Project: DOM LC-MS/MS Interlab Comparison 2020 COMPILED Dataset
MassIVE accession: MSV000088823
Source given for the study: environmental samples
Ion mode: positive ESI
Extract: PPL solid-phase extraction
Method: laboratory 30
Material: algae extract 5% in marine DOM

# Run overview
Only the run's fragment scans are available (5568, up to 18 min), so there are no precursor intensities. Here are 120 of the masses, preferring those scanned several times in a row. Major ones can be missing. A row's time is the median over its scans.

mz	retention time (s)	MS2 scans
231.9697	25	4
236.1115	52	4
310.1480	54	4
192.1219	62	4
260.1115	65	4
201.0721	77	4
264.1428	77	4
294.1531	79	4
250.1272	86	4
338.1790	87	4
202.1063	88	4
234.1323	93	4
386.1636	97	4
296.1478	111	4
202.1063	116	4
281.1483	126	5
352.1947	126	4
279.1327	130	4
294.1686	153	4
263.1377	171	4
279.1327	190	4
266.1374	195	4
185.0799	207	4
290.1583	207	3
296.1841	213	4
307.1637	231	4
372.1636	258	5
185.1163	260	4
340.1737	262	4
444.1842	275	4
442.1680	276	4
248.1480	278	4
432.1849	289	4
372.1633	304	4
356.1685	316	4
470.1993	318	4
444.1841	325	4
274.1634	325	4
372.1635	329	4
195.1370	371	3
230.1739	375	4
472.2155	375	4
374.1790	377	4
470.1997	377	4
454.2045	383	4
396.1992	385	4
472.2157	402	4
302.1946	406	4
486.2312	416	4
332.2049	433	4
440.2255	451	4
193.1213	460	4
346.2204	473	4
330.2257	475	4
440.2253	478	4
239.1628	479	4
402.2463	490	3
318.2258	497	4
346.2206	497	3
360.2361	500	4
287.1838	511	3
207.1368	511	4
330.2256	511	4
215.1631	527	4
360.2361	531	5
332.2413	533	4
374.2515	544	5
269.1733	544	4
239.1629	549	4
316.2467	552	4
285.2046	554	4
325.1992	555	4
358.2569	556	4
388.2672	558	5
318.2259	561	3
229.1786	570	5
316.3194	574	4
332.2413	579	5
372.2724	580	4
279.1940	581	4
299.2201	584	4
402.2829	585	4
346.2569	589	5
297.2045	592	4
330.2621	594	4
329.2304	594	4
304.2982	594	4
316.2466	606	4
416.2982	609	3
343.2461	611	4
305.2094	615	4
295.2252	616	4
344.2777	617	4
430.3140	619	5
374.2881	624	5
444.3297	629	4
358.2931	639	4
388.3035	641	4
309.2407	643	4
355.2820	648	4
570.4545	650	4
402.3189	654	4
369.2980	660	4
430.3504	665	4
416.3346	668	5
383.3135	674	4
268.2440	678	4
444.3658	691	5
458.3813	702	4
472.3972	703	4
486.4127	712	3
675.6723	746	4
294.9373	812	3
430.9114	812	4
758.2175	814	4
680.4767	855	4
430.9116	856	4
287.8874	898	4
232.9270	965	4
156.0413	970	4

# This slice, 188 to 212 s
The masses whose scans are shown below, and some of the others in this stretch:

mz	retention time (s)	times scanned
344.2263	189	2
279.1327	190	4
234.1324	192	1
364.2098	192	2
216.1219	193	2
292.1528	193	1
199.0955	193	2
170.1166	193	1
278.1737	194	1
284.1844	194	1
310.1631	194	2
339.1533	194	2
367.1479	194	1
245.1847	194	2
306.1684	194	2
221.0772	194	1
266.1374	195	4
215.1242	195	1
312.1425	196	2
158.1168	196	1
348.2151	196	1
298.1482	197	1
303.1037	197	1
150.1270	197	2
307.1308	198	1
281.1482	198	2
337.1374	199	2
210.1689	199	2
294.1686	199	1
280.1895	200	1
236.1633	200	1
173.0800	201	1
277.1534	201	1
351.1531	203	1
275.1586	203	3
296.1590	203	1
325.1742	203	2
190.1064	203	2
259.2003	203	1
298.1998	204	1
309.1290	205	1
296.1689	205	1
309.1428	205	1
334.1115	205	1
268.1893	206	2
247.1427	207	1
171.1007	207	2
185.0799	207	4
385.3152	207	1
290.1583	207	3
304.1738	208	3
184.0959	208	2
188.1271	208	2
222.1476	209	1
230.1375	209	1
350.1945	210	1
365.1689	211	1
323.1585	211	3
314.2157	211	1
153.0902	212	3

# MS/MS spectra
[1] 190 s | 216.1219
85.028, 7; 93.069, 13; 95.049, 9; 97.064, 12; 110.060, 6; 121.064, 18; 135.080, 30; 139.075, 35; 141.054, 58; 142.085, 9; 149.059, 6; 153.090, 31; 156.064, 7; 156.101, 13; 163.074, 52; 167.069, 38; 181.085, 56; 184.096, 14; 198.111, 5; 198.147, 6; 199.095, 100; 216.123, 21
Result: Composition C10H18NO4+; not identified further. (p = 1.00).
Annotated peaks:
  85.028 = C4H5O2+
  93.069 = C7H9+
  95.049 = C6H7O+
  97.064 = C6H9O+
  121.064 = C8H9O+
  135.080 = C9H11O+
  139.075 = C8H11O2+ loss of C2H7NO2
  141.054 = C7H9O3+ loss of C3H9NO
  149.059 = C9H9O2+
  153.090 = C9H13O2+ loss of CH5NO2
  156.064 = C7H10NO3+ loss of C3H8O
  156.101 = C8H14NO2+ loss of C2H4O2
  163.074 = C10H11O2+ loss of 2 H2O + NH3
  167.069 = C9H11O3+
  181.085 = C10H13O3+ loss of H2O + NH3
  184.096 = C9H14NO3+ loss of CH4O
  198.111 = C10H16NO3+ loss of H2O
  199.095 = C10H15O4+ loss of NH3
  216.123 = C10H18NO4+ precursor

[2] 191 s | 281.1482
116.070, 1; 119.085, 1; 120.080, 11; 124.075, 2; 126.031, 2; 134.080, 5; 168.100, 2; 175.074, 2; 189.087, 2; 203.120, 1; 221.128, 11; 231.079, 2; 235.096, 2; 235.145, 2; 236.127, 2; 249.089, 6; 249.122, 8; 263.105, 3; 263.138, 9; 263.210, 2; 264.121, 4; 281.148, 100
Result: Likely formula C14H20N2O4 ([M+H]+, ion C14H21N2O4+). (p = 0.95). Class: Carboxylic acids and derivatives.
Annotated peaks:
  116.070 = C5H10NO2+
  119.085 = C9H11+
  120.080 = C8H10N+
  124.075 = C7H10NO+
  126.031 = C6H6O3+•
  134.080 = C5H12NO3+
  168.100 = C9H14NO2+
  175.074 = C11H11O2+
  221.128 = C12H17N2O2+ loss of C2H4O2
  235.096 = C13H15O4+ loss of CH6N2
  236.127 = C13H18NO3+ loss of CH3NO
  249.122 = C13H17N2O3+ loss of CH4O
  263.138 = C14H19N2O3+ loss of H2O
  264.121 = C14H18NO4+ loss of NH3
  281.148 = C14H21N2O4+ precursor

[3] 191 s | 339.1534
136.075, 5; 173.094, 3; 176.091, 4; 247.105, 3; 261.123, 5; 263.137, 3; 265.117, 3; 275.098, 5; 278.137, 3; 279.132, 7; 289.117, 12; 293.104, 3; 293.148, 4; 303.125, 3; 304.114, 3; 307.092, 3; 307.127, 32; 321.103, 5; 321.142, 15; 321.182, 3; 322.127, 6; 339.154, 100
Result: Composition C16H23N2O6+; not identified further. (p = 0.99).
Annotated peaks:
  136.075 = C8H10NO+
  176.091 = C7H14NO4+
  263.137 = C14H19N2O3+ loss of C2H4O3
  265.117 = C13H17N2O4+ loss of C3H6O2
  278.137 = C15H20NO4+ loss of CH3NO2
  279.132 = C14H19N2O4+ loss of C2H4O2
  289.117 = C15H17N2O4+
  293.148 = C15H21N2O4+ loss of CH2O2
  307.127 = C15H19N2O5+ loss of CH4O
  321.142 = C16H21N2O5+ loss of H2O
  322.127 = C16H20NO6+ loss of NH3
  339.154 = C16H23N2O6+ precursor

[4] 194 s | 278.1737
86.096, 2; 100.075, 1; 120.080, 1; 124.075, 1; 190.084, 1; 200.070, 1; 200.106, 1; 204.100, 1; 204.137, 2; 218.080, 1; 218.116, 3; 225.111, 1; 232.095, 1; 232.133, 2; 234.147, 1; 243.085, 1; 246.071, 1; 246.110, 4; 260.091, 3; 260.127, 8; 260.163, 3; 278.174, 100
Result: Best ion formula, uncertain: C16H24NO3+.

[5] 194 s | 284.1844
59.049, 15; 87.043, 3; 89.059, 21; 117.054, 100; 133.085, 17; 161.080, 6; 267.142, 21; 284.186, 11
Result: Best ion formula, uncertain: C15H26NO4+. (p = 0.70).
Annotated peaks:
  59.049 = C3H7O+
  117.054 = C5H9O3+
  161.080 = C7H13O4+
  284.186 = C15H26NO4+ precursor

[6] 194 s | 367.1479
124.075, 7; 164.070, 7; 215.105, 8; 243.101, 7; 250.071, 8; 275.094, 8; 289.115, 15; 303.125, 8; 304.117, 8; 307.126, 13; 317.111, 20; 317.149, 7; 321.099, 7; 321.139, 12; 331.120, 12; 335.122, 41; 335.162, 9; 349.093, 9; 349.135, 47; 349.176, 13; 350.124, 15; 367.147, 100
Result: Best ion formula, uncertain: C17H23N2O7+. This scan alone may not settle the call.

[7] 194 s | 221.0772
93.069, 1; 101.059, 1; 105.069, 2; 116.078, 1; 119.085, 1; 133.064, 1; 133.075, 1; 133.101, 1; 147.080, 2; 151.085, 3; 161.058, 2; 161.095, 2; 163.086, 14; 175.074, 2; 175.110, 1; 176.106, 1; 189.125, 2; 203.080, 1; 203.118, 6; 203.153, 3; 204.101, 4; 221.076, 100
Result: Best ion formula, uncertain: C10H14NaO4+.

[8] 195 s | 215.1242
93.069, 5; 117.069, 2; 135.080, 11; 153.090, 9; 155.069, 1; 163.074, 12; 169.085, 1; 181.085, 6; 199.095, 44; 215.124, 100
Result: Composition C9H20NaO4+; not identified further. Another ion of the same compound would help confirm this.

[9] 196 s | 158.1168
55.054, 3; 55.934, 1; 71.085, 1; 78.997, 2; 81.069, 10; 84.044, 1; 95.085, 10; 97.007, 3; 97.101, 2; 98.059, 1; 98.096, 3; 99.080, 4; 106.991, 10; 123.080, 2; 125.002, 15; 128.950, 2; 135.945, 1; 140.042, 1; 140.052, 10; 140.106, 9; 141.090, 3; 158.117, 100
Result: Composition C8H16NO2+; not identified further. (p = 0.92).
Annotated peaks:
  55.054 = C4H7+
  71.085 = C5H11+ loss of C3H5NO2
  81.069 = C6H9+ loss of C2H7NO2
  84.044 = C4H6NO+ loss of C4H10O
  95.085 = C7H11+ loss of CH5NO2
  97.101 = C7H13+ loss of CH3NO2
  98.059 = C5H8NO+ loss of C3H8O
  98.096 = C6H12N+ loss of C2H4O2
  99.080 = C6H11O+ loss of C2H5NO
  123.080 = C8H11O+ loss of H2O + NH3
  140.106 = C8H14NO+ loss of H2O
  141.090 = C8H13O2+ loss of NH3
  158.117 = C8H16NO2+ precursor

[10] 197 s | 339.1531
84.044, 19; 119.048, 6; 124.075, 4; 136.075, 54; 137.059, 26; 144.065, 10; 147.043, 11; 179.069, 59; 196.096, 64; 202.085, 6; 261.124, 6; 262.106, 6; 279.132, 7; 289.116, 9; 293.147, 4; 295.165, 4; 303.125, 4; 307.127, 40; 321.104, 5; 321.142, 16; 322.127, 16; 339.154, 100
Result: Tentatively COC(=O)C(N)CCC(=O)NC(Cc1ccc(O)cc1)C(=O)OC or a related isomer (C16H22N2O6, [M+H]+). (p = 0.52). Class: Carboxylic acids and derivatives.
Annotated peaks:
  84.044 = C4H6NO+
  119.048 = C8H7O+
  124.075 = C7H10NO+
  136.075 = C8H10NO+
  137.059 = C8H9O2+
  144.065 = C6H10NO3+
  147.043 = C9H7O2+
  179.069 = C10H11O3+
  196.096 = C10H14NO3+
  202.085 = C12H12NO2+
  262.106 = C14H16NO4+ loss of C2H7NO2
  279.132 = C14H19N2O4+ loss of C2H4O2
  289.116 = C15H17N2O4+
  307.127 = C15H19N2O5+ loss of CH4O
  321.142 = C16H21N2O5+ loss of H2O
  322.127 = C16H20NO6+ loss of NH3
  339.154 = C16H23N2O6+ precursor
Structure candidates for C16H22N2O6 [M+H]+, most likely first:
  COC(=O)C(N)CCC(=O)NC(Cc1ccc(O)cc1)C(=O)OC, p=24%
  none of these, p=76%

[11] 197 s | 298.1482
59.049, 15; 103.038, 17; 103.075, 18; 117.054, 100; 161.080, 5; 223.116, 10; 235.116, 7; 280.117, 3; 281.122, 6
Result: [M+NH4]+ of C11H20O8; best candidate, uncertain: COC(=O)COCCOCCOCCOCC(=O)O. (p = 0.57). Class: Carboxylic acids and derivatives.
Annotated peaks:
  59.049 = C3H7O+
  103.038 = C4H7O3+
  103.075 = C5H11O2+
  117.054 = C5H9O3+
  161.080 = C7H13O4+
  223.116 = C9H19O6+ loss of C2H5NO2
  235.116 = C10H19O6+ loss of CH5NO2
  281.122 = C11H21O8+ loss of NH3
Structure candidates for C11H20O8 [M+NH4]+, most likely first:
  COC(=O)COCCOCCOCCOCC(=O)O, p=57%
  none of these, p=43%

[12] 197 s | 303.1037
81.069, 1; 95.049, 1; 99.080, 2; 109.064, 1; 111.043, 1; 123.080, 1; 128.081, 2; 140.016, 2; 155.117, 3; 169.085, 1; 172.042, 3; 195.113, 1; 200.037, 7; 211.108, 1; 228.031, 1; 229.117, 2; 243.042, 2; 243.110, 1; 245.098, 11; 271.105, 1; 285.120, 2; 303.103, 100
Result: Elutes with scan 11, and together they fit one molecule, C11H20O8, as [M+NH4]+ there and [M+Na]+ here. The ion is then C11H20NaO8+.

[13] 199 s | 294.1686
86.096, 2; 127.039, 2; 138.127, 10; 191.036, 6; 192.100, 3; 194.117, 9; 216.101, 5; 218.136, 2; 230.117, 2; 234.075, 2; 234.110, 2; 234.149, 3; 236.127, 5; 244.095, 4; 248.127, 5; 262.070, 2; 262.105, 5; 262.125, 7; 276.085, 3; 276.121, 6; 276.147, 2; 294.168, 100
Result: Composition C16H24NO4+; not identified further. This scan alone may not settle the call. (p = 0.94).
Annotated peaks:
  86.096 = C5H12N+
  127.039 = C6H7O3+
  138.127 = C9H16N+
  192.100 = C11H14NO2+
  194.117 = C11H16NO2+
  216.101 = C13H14NO2+
  230.117 = C14H16NO2+
  236.127 = C13H18NO3+ loss of C3H6O
  248.127 = C14H18NO3+ loss of C2H6O
  294.168 = C16H24NO4+ precursor

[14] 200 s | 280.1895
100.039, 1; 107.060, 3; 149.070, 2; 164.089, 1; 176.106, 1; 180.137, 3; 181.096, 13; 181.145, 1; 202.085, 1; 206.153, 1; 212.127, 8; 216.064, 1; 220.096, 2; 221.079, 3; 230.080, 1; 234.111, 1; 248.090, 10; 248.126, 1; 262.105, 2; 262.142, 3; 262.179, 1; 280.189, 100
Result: Best ion formula, uncertain: C16H26NO3+. This scan alone may not settle the call.

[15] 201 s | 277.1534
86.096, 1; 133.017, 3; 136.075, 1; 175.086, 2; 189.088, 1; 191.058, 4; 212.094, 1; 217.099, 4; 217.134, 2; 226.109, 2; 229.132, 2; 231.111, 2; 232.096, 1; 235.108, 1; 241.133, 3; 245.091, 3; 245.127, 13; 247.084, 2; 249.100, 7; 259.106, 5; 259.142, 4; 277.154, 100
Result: Best ion formula, uncertain: C15H21N2O3+. Another ion of the same compound would help confirm this. (p = 0.77).
Annotated peaks:
  86.096 = C5H12N+
  136.075 = C8H10NO+
  175.086 = C10H11N2O+
  212.094 = C13H12N2O+•
  226.109 = C14H14N2O+•
  229.132 = C14H17N2O+ loss of CH4O2
  231.111 = C13H15N2O2+ loss of C2H6O
  232.096 = C13H14NO3+ loss of C2H7N
  241.133 = C15H17N2O+ loss of 2 H2O
  245.127 = C14H17N2O2+ loss of CH4O
  259.142 = C15H19N2O2+ loss of H2O
  277.154 = C15H21N2O3+ precursor

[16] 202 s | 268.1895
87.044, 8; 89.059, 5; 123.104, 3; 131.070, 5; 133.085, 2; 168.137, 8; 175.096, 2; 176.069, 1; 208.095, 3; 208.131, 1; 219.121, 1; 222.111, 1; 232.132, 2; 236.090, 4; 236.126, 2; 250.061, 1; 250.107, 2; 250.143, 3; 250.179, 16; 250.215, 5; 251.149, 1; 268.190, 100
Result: Likely formula C15H25NO3 ([M+H]+, ion C15H26NO3+). (p = 0.85).
Annotated peaks:
  87.044 = C4H7O2+
  131.070 = C6H11O3+
  168.137 = C10H18NO+
  208.131 = C12H18NO2+ loss of C3H8O
  250.179 = C15H24NO2+ loss of H2O
  268.190 = C15H26NO3+ precursor

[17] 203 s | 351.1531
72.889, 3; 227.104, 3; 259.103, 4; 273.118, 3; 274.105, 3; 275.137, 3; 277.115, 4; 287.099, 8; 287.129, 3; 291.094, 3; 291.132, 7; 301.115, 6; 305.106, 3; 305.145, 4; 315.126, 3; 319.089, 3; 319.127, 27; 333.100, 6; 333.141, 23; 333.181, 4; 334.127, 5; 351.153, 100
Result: Best ion formula, uncertain: C17H23N2O6+. This scan alone may not settle the call.

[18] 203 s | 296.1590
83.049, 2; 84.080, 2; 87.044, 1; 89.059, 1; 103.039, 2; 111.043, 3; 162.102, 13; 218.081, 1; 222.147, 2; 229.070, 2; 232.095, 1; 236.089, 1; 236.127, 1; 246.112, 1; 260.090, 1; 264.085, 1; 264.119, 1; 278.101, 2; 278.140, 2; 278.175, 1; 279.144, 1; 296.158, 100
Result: Best ion formula, uncertain: C14H22N3O4+. Another ion of the same compound would help confirm this. (p = 0.73).
Annotated peaks:
  83.049 = C5H7O+
  84.080 = C5H10N+
  87.044 = C4H7O2+
  103.039 = C4H7O3+
  111.043 = C6H7O2+
  162.102 = C9H12N3+
  218.081 = C12H12NO3+
  222.147 = C13H20NO2+ loss of CH2N2O2
  232.095 = C13H14NO3+
  236.127 = C13H18NO3+ loss of CH4N2O
  296.158 = C14H22N3O4+ precursor

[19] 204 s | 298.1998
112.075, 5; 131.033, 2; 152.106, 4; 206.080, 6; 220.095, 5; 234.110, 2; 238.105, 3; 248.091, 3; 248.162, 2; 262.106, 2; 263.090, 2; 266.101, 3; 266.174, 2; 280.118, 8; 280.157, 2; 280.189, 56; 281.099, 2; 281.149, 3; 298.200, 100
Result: Likely formula C16H27NO4 ([M+H]+, ion C16H28NO4+). (p = 0.86).
Annotated peaks:
  112.075 = C6H10NO+
  131.033 = C5H7O4+
  152.106 = C9H14NO+
  266.174 = C15H24NO3+ loss of CH4O
  280.189 = C16H26NO3+ loss of H2O
  298.200 = C16H28NO4+ precursor

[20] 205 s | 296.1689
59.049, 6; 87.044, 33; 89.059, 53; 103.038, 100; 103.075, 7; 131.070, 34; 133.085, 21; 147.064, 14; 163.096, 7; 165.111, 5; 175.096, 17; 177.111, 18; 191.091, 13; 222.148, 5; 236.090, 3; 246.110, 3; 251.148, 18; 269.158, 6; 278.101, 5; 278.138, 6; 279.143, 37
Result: [M+NH4]+ of C12H22O7; best candidate, uncertain: 1,4,7,10,13,16-hexaoxacyclooctadecan-2-one, O=C1COCCOCCOCCOCCOCCO1. (p = 0.66).
Annotated peaks:
  59.049 = C3H7O+
  87.044 = C4H7O2+
  89.059 = C4H9O2+
  103.038 = C4H7O3+
  103.075 = C5H11O2+
  131.070 = C6H11O3+
  133.085 = C6H13O3+
  147.064 = C6H11O4+
  163.096 = C7H15O4+
  165.111 = C7H17O4+
  175.096 = C8H15O4+
  177.111 = C8H17O4+
  191.091 = C8H15O5+
  251.148 = C11H23O6+ loss of CH3NO
  269.158 = C11H25O7+ loss of HCN
  279.143 = C12H23O7+ loss of NH3
Structure candidates for C12H22O7 [M+NH4]+, most likely first:
  1,4,7,10,13,16-hexaoxacyclooctadecan-2-one, O=C1COCCOCCOCCOCCOCCO1, p=66%
  none of these, p=34%

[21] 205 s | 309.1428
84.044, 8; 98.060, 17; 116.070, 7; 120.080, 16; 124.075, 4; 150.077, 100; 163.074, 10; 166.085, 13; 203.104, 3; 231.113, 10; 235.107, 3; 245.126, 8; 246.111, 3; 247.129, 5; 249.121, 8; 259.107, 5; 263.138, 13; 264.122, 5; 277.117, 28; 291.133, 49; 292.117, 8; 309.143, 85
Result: Composition C15H21N2O5+; not identified further. This scan alone may not settle the call. (p = 0.98).
Annotated peaks:
  84.044 = C4H6NO+
  98.060 = C5H8NO+
  116.070 = C5H10NO2+
  120.080 = C8H10N+
  163.074 = C10H11O2+
  166.085 = C9H12NO2+
  245.126 = C14H17N2O2+ loss of CH2O2 + H2O
  249.121 = C13H17N2O3+ loss of C2H4O2
  263.138 = C14H19N2O3+ loss of CH2O2
  264.122 = C14H18NO4+ loss of CH3NO
  277.117 = C14H17N2O4+ loss of CH4O
  291.133 = C15H19N2O4+ loss of H2O
  292.117 = C15H18NO5+ loss of NH3
  309.143 = C15H21N2O5+ precursor

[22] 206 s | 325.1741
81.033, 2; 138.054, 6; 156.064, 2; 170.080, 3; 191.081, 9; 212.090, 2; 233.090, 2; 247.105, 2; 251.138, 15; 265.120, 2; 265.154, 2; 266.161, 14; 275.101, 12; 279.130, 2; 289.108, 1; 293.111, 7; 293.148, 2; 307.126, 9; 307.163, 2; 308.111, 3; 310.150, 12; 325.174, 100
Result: Likely formula C16H24N2O5 ([M+H]+, ion C16H25N2O5+). (p = 0.84).
Annotated peaks:
  81.033 = C5H5O+
  138.054 = C7H8NO2+
  156.064 = C7H10NO3+
  170.080 = C8H12NO3+
  191.081 = C10H11N2O2+
  212.090 = C10H14NO4+
  251.138 = C13H19N2O3+ loss of C3H6O2
  265.154 = C14H21N2O3+ loss of C2H4O2
  266.161 = C14H22N2O3+•
  293.148 = C15H21N2O4+ loss of CH4O
  307.163 = C16H23N2O4+ loss of H2O
  310.150 = C15H22N2O5+•
  325.174 = C16H25N2O5+ precursor

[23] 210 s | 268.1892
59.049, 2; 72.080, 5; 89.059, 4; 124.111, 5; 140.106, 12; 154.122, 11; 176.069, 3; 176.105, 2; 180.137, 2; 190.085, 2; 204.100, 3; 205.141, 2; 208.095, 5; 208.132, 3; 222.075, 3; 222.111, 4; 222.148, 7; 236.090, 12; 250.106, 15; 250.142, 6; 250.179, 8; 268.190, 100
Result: Best ion formula, uncertain: C15H26NO3+. (p = 0.68).
Annotated peaks:
  59.049 = C3H7O+
  72.080 = C4H10N+
  124.111 = C8H14N+
  140.106 = C8H14NO+
  154.122 = C9H16NO+
  180.137 = C11H18NO+ loss of C4H8O2
  208.132 = C12H18NO2+ loss of C3H8O
  222.148 = C13H20NO2+ loss of C2H6O
  250.179 = C15H24NO2+ loss of H2O
  268.190 = C15H26NO3+ precursor

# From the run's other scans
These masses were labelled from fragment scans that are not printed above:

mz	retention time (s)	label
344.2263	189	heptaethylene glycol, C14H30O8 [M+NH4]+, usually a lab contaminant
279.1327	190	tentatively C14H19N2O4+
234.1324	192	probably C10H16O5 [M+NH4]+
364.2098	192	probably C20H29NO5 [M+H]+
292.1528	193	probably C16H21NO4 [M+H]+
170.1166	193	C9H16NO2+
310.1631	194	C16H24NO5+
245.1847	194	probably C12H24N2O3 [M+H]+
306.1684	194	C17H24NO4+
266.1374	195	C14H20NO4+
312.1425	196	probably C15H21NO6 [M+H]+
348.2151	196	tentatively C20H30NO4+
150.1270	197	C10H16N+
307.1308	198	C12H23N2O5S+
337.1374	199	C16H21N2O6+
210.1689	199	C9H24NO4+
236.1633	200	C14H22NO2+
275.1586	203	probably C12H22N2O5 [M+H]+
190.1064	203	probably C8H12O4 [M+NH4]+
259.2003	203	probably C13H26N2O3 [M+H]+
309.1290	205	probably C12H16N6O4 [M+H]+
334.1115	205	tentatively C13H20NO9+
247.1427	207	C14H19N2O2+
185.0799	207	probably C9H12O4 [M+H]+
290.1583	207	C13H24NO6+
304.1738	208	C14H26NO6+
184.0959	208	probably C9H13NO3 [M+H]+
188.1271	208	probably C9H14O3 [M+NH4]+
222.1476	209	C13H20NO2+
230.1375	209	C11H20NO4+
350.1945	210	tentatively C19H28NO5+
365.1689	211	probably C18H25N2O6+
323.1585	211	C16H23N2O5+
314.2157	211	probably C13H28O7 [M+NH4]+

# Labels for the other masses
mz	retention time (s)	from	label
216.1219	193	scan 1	C10H18NO4+
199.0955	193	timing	probably [M+H-H2O]+ of the molecule that gives 234.1324 (C10H16O5)
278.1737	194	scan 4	tentatively C16H24NO3+
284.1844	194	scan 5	tentatively C15H26NO4+
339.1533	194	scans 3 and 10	tentatively COC(=O)C(N)CCC(=O)NC(Cc1ccc(O)cc1)C(=O)OC or an isomer, C16H22N2O6 [M+H]+
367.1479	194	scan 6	tentatively C17H23N2O7+
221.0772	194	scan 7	tentatively C10H14NaO4+
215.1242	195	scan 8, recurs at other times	probably C9H20NaO4+ (perhaps background, or a peak's tail)
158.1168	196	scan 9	C8H16NO2+
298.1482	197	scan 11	tentatively COC(=O)COCCOCCOCCOCC(=O)O, C11H20O8 [M+NH4]+, usually a lab contaminant
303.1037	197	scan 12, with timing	probably [M+Na]+ of the molecule that gives 298.1482 (tentatively COC(=O)COCCOCCOCCOCC(=O)O), usually a lab contaminant
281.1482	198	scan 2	probably C14H20N2O4 [M+H]+
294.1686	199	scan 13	probably C16H24NO4+
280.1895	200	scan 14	tentatively C16H26NO3+
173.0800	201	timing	probably [M+H]+ of the molecule that gives 190.1064 (C8H12O4)
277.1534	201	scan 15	tentatively C15H21N2O3+
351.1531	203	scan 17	tentatively C17H23N2O6+
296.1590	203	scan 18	tentatively C14H22N3O4+
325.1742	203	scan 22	probably C16H24N2O5 [M+H]+
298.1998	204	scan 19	probably C16H27NO4 [M+H]+
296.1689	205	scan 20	tentatively 1,4,7,10,13,16-hexaoxacyclooctadecan-2-one, C12H22O7 [M+NH4]+, usually a lab contaminant
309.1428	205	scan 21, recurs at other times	probably C15H21N2O5+ (perhaps background, or a peak's tail)
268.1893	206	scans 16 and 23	probably C15H25NO3 [M+H]+
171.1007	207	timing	probably [M+H]+ of the molecule that gives 188.1271 (C9H14O3)
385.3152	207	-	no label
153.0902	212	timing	probably [M+H-H2O]+ of the molecule that gives 188.1271 (C9H14O3)

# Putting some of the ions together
- At 192 s, 2 masses probably come from one molecule, C10H16O5: 234.1324 [M+NH4]+ and 199.0955 [M+H-H2O]+.
- At 197 s, 2 masses probably come from one molecule, tentatively COC(=O)COCCOCCOCCOCC(=O)O (C11H20O8), usually a lab contaminant: 298.1482 [M+NH4]+ and 303.1037 [M+Na]+.
- At 203 s, 2 masses probably come from one molecule, C8H12O4: 190.1064 [M+NH4]+ and 173.0800 [M+H]+.
- At 208 s, 3 masses probably come from one molecule, C9H14O3: 188.1271 [M+NH4]+, 171.1007 [M+H]+ and 153.0902 [M+H-H2O]+.